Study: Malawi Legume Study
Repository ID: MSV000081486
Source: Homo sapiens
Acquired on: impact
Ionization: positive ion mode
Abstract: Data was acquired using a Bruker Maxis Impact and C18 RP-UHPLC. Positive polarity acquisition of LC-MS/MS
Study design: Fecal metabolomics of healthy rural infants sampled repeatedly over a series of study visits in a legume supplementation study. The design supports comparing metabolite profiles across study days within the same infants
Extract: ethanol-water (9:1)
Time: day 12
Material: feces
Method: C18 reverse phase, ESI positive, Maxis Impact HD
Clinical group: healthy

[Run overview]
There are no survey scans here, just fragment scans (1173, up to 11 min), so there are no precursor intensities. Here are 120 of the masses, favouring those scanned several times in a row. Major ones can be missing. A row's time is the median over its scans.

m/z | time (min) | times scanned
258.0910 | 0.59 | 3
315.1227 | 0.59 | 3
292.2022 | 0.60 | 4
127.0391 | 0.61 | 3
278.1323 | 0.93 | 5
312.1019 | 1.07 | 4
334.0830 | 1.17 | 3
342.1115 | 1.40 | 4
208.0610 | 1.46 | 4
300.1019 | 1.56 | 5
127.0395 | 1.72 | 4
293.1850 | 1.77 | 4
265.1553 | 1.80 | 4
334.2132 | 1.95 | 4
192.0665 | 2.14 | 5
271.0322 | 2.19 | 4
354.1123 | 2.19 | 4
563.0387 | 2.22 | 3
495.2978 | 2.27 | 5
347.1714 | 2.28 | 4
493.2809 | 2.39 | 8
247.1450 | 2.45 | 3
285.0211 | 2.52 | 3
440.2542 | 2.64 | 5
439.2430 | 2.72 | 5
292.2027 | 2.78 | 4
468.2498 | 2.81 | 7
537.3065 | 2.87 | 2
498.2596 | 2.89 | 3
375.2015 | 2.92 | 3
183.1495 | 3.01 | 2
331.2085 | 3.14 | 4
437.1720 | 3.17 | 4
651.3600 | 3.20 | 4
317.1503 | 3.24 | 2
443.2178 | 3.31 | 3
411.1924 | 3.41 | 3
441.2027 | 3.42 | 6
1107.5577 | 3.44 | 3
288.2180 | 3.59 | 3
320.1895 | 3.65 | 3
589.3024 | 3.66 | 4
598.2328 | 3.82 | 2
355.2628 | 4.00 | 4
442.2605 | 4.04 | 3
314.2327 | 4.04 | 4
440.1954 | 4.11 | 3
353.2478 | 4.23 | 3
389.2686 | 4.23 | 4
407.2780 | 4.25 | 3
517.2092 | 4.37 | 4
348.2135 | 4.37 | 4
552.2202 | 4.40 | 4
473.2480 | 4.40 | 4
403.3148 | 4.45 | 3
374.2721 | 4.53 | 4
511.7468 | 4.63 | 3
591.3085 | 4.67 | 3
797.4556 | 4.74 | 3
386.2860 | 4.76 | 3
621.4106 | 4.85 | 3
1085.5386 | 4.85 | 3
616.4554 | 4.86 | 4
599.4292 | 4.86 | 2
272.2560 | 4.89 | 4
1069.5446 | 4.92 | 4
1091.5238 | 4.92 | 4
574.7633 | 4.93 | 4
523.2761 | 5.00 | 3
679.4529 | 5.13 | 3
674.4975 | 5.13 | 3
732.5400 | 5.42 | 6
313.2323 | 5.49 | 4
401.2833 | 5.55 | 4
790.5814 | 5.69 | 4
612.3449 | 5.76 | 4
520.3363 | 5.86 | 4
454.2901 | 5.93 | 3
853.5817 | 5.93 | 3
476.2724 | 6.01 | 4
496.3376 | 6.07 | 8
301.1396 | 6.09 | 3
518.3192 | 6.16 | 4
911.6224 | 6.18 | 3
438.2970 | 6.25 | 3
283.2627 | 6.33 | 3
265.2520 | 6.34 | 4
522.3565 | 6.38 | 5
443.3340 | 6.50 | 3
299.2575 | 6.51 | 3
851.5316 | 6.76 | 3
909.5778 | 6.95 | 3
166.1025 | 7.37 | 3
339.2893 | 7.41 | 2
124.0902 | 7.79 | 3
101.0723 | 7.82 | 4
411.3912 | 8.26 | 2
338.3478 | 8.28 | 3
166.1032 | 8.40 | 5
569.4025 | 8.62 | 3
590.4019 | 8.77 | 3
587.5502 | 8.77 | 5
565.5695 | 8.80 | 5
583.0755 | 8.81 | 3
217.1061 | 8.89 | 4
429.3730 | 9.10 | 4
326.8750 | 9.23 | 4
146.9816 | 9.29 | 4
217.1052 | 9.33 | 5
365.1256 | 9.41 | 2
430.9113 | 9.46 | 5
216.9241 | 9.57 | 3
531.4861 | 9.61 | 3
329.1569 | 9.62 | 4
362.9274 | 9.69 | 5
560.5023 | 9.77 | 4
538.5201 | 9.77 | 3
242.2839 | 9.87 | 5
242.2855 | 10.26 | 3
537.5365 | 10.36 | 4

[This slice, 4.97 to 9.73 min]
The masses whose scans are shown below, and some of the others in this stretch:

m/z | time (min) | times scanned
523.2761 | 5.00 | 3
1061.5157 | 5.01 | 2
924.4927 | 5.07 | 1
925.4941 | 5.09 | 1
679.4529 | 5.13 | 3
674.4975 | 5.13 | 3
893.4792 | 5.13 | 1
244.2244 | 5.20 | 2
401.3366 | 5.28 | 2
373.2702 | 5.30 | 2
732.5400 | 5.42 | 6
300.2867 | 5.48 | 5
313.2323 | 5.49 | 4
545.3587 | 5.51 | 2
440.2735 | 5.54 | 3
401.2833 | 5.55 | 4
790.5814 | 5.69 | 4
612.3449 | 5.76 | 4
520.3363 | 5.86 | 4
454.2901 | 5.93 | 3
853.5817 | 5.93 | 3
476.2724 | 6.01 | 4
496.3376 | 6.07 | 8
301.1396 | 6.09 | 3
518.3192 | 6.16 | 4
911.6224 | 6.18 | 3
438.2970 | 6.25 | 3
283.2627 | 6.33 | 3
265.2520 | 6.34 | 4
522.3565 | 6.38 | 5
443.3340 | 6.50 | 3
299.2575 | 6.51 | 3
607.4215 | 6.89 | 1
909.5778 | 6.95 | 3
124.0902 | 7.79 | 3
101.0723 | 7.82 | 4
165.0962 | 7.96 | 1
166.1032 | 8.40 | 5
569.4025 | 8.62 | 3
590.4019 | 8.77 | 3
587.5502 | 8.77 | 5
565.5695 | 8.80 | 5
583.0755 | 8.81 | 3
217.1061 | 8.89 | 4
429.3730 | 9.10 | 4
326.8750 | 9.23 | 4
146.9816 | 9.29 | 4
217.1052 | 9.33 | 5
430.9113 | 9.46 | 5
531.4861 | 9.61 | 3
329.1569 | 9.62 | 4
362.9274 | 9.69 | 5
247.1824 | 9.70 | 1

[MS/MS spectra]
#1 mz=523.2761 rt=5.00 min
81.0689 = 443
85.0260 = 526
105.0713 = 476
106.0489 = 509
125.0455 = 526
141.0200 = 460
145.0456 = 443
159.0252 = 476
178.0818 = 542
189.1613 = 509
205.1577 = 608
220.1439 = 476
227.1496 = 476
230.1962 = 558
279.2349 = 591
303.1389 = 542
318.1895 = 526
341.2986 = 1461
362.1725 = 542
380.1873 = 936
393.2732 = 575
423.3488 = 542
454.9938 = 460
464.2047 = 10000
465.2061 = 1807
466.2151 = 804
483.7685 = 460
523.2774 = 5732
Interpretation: Mass differences fit C3H9N to 464.2047. Small ions: 106.0489 C3H8NO3+.

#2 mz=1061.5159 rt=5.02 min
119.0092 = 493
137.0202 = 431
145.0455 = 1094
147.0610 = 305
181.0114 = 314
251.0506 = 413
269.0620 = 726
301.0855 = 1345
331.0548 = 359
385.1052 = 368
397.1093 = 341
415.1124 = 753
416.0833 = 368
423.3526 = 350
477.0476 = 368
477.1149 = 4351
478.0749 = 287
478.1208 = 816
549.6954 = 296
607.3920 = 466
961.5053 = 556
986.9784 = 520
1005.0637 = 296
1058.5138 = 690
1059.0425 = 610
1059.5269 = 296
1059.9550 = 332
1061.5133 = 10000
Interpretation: Best ion formula, uncertain: C51H81O23+.
Peaks: 301.0855 C20H13O3+; 385.1052 C24H17O5+; 397.1093 C25H17O5+; 961.5053 C47H77O20+; 1061.5133 C51H81O23+ precursor

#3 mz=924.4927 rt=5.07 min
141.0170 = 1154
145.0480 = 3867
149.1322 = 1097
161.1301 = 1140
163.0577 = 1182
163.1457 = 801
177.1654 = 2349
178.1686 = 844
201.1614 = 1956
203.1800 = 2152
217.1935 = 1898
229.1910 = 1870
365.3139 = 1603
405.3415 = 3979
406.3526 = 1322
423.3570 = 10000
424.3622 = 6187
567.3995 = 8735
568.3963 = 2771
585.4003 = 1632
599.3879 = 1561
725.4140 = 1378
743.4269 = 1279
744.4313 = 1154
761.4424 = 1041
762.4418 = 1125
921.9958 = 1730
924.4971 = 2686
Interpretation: Mass differences fit C6H10O5 to 762.4418, C6H12O6 to 744.4313. Small ions: 149.1322 C11H17+.

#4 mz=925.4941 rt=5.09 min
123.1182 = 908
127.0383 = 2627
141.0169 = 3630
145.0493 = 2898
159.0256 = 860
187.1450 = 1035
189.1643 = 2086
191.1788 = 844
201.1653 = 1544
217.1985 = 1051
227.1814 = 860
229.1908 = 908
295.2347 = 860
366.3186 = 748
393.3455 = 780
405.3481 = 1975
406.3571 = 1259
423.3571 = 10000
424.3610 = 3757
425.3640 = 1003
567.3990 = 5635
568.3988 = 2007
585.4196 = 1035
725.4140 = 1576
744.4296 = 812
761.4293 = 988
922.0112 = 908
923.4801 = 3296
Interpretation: Best ion formula, uncertain: C51H73O15+.

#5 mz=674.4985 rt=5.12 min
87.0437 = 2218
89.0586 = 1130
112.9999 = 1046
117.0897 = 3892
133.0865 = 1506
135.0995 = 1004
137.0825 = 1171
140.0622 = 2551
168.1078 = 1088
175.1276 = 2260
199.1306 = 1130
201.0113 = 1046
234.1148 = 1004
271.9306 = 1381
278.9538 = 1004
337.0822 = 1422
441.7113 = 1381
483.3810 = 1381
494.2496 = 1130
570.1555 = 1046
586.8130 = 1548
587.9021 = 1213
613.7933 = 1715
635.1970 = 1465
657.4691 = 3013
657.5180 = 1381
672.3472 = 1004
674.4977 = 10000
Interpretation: Mass differences fit NH3 to 657.4691. Small ions: 89.0586 C4H9O2+, 87.0437 C4H7O2+. Often a marker: 89.0586 (polyethylene glycol unit); isomers are possible.

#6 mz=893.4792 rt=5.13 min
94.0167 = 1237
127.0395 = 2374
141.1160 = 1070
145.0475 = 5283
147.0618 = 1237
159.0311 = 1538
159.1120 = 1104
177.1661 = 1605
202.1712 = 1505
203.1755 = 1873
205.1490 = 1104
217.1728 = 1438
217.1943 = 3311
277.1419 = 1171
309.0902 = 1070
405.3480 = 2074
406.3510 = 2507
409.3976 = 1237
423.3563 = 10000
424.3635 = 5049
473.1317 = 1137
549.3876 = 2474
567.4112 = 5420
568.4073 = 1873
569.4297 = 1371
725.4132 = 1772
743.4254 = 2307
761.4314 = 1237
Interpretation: Unknown.

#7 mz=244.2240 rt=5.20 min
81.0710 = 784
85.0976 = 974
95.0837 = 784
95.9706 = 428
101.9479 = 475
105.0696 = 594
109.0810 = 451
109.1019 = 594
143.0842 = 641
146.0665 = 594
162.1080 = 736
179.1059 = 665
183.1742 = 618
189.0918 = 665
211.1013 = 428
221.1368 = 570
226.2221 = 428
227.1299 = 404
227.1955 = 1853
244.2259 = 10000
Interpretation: No annotation.

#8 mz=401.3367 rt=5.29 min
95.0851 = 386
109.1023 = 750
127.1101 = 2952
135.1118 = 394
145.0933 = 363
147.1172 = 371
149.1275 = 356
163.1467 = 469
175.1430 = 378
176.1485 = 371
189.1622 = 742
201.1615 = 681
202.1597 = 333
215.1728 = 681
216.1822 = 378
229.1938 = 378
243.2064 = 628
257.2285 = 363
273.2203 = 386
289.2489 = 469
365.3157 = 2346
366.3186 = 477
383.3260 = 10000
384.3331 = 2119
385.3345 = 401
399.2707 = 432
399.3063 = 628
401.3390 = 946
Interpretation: Best ion formula, uncertain: C22H45N2O4+. This scan alone may not settle the call.
Peaks: 109.1023 C8H13+; 201.1615 C10H21N2O2+; 243.2064 C13H27N2O2+; 289.2489 C15H33N2O3+; 365.3157 C22H41N2O2+; 383.3260 C22H43N2O3+; 401.3390 C22H45N2O4+ precursor

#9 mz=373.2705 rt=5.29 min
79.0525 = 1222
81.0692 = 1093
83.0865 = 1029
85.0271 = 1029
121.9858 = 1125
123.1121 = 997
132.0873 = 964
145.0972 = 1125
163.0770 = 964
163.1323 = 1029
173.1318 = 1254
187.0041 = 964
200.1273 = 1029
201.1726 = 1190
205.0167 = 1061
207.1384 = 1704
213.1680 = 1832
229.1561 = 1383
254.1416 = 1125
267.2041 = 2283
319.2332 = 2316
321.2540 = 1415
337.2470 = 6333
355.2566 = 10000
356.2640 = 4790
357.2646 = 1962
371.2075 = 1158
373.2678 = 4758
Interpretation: [M+H]+ of C19H36N2O5; best candidate, uncertain: Lipoxamycin, CC(C)CCCC(=O)CCCCCCC(=O)CCN(O)C(=O)C(N)CO. This scan alone may not settle the call.
Possible structures for C19H36N2O5 [M+H]+ (probability): Lipoxamycin, CC(C)CCCC(=O)CCCCCCC(=O)CCN(O)C(=O)C(N)CO 61%; other 39%
Peaks: 81.0692 C6H9+; 83.0865 C6H11+; 145.0972 C6H13N2O2+; 163.1323 C8H19O3+; 173.1318 C13H17+; 200.1273 C10H18NO3+; 229.1561 C11H21N2O3+; 337.2470 C19H33N2O3+; 355.2566 C19H35N2O4+; 373.2678 C19H37N2O5+ precursor

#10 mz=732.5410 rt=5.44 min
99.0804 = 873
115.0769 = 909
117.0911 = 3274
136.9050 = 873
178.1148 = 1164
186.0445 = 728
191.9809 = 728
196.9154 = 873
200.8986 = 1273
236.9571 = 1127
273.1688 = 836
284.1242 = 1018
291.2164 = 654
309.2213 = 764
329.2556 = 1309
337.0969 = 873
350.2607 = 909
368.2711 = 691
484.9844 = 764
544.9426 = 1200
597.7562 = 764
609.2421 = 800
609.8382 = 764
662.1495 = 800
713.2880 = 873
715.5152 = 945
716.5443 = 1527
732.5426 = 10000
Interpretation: Best ion formula, uncertain: C36H78NO13+. This scan alone may not settle the call.

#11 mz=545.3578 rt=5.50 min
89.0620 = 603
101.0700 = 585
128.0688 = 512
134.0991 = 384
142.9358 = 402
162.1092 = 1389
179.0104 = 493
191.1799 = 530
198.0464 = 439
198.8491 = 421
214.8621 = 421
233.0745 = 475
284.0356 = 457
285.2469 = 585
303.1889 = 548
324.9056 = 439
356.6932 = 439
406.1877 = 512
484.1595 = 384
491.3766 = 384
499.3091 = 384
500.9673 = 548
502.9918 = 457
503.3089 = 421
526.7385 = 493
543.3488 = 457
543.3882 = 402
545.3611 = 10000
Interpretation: Mass differences fit C3H6 to 503.3089. Small ions: 101.0700 C4H9N2O+.

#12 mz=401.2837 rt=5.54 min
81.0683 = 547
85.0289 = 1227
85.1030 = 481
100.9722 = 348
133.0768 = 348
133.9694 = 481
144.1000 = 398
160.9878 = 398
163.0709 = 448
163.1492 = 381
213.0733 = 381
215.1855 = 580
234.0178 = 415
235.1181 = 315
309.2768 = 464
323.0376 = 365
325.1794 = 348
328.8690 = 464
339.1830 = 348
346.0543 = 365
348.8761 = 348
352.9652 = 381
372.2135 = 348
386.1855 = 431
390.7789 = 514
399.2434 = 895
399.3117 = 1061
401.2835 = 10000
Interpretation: Small ions: 163.1492 C12H19+, 85.0289 C4H5O2+.

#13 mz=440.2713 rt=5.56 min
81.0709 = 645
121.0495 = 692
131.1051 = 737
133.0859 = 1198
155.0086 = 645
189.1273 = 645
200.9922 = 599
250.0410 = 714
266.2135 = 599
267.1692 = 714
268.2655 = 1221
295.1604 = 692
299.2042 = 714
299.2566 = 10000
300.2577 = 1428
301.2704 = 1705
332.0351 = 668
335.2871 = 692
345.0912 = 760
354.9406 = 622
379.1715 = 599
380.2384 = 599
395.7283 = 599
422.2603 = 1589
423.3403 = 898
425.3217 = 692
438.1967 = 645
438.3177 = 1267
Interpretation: Mass differences fit H2O to 422.2603. Small ions: 81.0709 C6H9+.

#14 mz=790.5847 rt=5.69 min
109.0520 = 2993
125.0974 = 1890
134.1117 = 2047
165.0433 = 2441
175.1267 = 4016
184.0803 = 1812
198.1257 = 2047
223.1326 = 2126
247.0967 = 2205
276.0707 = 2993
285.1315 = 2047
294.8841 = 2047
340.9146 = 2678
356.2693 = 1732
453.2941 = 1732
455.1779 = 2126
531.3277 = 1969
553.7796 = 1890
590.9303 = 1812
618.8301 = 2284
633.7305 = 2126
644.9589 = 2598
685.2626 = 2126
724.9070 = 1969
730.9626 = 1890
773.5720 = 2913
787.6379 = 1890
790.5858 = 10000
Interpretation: Best ion formula, uncertain: C39H84NO14+. Another ion of the same compound would help confirm this. Much of the strong signal is not assigned to this ion.

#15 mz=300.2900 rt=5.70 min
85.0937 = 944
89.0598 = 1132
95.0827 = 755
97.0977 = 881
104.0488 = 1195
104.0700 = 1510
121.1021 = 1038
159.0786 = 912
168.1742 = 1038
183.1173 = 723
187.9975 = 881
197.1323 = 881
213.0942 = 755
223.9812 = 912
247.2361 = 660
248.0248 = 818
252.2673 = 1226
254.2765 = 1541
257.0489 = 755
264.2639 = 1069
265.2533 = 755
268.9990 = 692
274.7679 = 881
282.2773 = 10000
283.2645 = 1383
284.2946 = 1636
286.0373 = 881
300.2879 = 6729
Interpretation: Ion formula C18H38NO2+; adduct and structure open.
Peaks: 104.0700 C4H10NO2+; 121.1021 C9H13+; 168.1742 C11H22N+; 252.2673 C17H34N+; 265.2533 C18H33O+; 282.2773 C18H36NO+; 283.2645 C18H35O2+; 300.2879 C18H38NO2+ precursor

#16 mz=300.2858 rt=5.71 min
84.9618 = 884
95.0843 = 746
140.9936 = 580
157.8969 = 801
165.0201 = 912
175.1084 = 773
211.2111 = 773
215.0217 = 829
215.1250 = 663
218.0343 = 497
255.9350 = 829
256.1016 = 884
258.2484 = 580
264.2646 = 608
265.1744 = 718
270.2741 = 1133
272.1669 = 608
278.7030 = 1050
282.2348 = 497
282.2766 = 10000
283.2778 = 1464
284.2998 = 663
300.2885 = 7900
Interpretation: Mass differences fit H2O to 282.2766, CH2O to 270.2741.

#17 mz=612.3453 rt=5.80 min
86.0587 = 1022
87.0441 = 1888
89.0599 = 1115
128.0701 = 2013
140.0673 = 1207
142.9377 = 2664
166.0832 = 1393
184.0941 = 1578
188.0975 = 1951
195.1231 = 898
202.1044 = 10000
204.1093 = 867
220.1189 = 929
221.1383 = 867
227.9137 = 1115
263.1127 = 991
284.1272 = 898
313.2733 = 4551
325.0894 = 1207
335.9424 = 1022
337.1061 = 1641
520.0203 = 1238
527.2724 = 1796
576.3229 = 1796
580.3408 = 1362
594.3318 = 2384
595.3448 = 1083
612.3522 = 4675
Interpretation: Mass differences fit H2O to 594.3318, 2 H2O to 576.3229. Small ions: 89.0599 C4H9O2+, 87.0441 C4H7O2+.

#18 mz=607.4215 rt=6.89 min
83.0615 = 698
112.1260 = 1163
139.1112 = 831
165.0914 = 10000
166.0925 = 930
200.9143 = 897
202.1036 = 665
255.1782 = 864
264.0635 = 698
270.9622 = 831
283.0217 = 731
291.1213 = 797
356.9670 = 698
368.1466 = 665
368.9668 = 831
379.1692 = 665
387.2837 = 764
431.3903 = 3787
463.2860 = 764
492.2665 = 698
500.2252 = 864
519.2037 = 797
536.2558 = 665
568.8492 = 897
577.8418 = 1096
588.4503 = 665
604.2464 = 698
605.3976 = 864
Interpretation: Ion formula C35H59O8+; adduct and structure open.
Peaks: 139.1112 C9H15O+; 165.0914 C10H13O2+; 291.1213 C16H19O5+; 431.3903 C29H51O2+

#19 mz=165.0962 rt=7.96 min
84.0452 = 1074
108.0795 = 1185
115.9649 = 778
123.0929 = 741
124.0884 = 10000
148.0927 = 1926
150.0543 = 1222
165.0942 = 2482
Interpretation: Not annotated.

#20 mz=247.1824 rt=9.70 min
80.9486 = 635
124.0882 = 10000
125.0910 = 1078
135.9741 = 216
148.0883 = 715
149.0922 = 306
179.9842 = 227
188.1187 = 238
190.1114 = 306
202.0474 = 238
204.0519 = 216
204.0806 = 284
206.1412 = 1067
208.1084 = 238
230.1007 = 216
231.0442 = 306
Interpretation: Candidate ion formulas, none certain: C15H23N2O+ 0.20.

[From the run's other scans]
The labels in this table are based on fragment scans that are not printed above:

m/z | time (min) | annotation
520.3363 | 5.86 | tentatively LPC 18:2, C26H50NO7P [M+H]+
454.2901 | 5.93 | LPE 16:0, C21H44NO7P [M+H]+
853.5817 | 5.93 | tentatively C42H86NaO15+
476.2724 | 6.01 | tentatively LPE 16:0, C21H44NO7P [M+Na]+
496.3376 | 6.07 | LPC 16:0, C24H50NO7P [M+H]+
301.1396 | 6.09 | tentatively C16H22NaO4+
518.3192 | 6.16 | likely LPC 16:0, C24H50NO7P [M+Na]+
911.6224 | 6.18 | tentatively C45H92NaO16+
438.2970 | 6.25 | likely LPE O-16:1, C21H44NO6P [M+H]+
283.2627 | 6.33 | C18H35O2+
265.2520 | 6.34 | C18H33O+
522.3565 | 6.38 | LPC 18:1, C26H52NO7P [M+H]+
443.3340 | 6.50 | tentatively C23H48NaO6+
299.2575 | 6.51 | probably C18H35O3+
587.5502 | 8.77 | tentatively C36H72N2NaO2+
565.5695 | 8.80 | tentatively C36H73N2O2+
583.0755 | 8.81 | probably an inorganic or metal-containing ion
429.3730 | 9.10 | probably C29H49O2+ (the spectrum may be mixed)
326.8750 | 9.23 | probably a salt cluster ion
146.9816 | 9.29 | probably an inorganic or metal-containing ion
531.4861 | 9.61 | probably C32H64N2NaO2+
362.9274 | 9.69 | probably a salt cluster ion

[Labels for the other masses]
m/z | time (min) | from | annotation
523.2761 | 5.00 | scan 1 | no label
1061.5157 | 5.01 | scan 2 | tentatively C51H81O23+
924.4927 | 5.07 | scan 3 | no label
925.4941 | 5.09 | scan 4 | tentatively C51H73O15+
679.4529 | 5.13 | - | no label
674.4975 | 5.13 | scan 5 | no label
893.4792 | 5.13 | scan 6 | no label
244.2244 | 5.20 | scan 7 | no label
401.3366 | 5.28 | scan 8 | tentatively C22H45N2O4+
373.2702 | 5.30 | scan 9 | tentatively Lipoxamycin, C19H36N2O5 [M+H]+
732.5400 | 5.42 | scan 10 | tentatively C36H78NO13+
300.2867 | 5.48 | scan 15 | C18H38NO2+
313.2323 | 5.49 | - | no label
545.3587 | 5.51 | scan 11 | no label
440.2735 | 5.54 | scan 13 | no label
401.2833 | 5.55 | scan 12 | no label
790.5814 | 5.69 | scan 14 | tentatively C39H84NO14+ (the spectrum may be mixed)
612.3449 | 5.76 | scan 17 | no label
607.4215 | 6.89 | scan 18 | C35H59O8+
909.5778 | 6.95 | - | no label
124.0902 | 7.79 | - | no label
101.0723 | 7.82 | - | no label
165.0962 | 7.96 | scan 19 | no label
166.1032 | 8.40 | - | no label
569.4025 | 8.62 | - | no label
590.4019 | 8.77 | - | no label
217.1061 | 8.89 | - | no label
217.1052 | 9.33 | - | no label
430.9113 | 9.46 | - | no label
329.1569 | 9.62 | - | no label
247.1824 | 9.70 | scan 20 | no label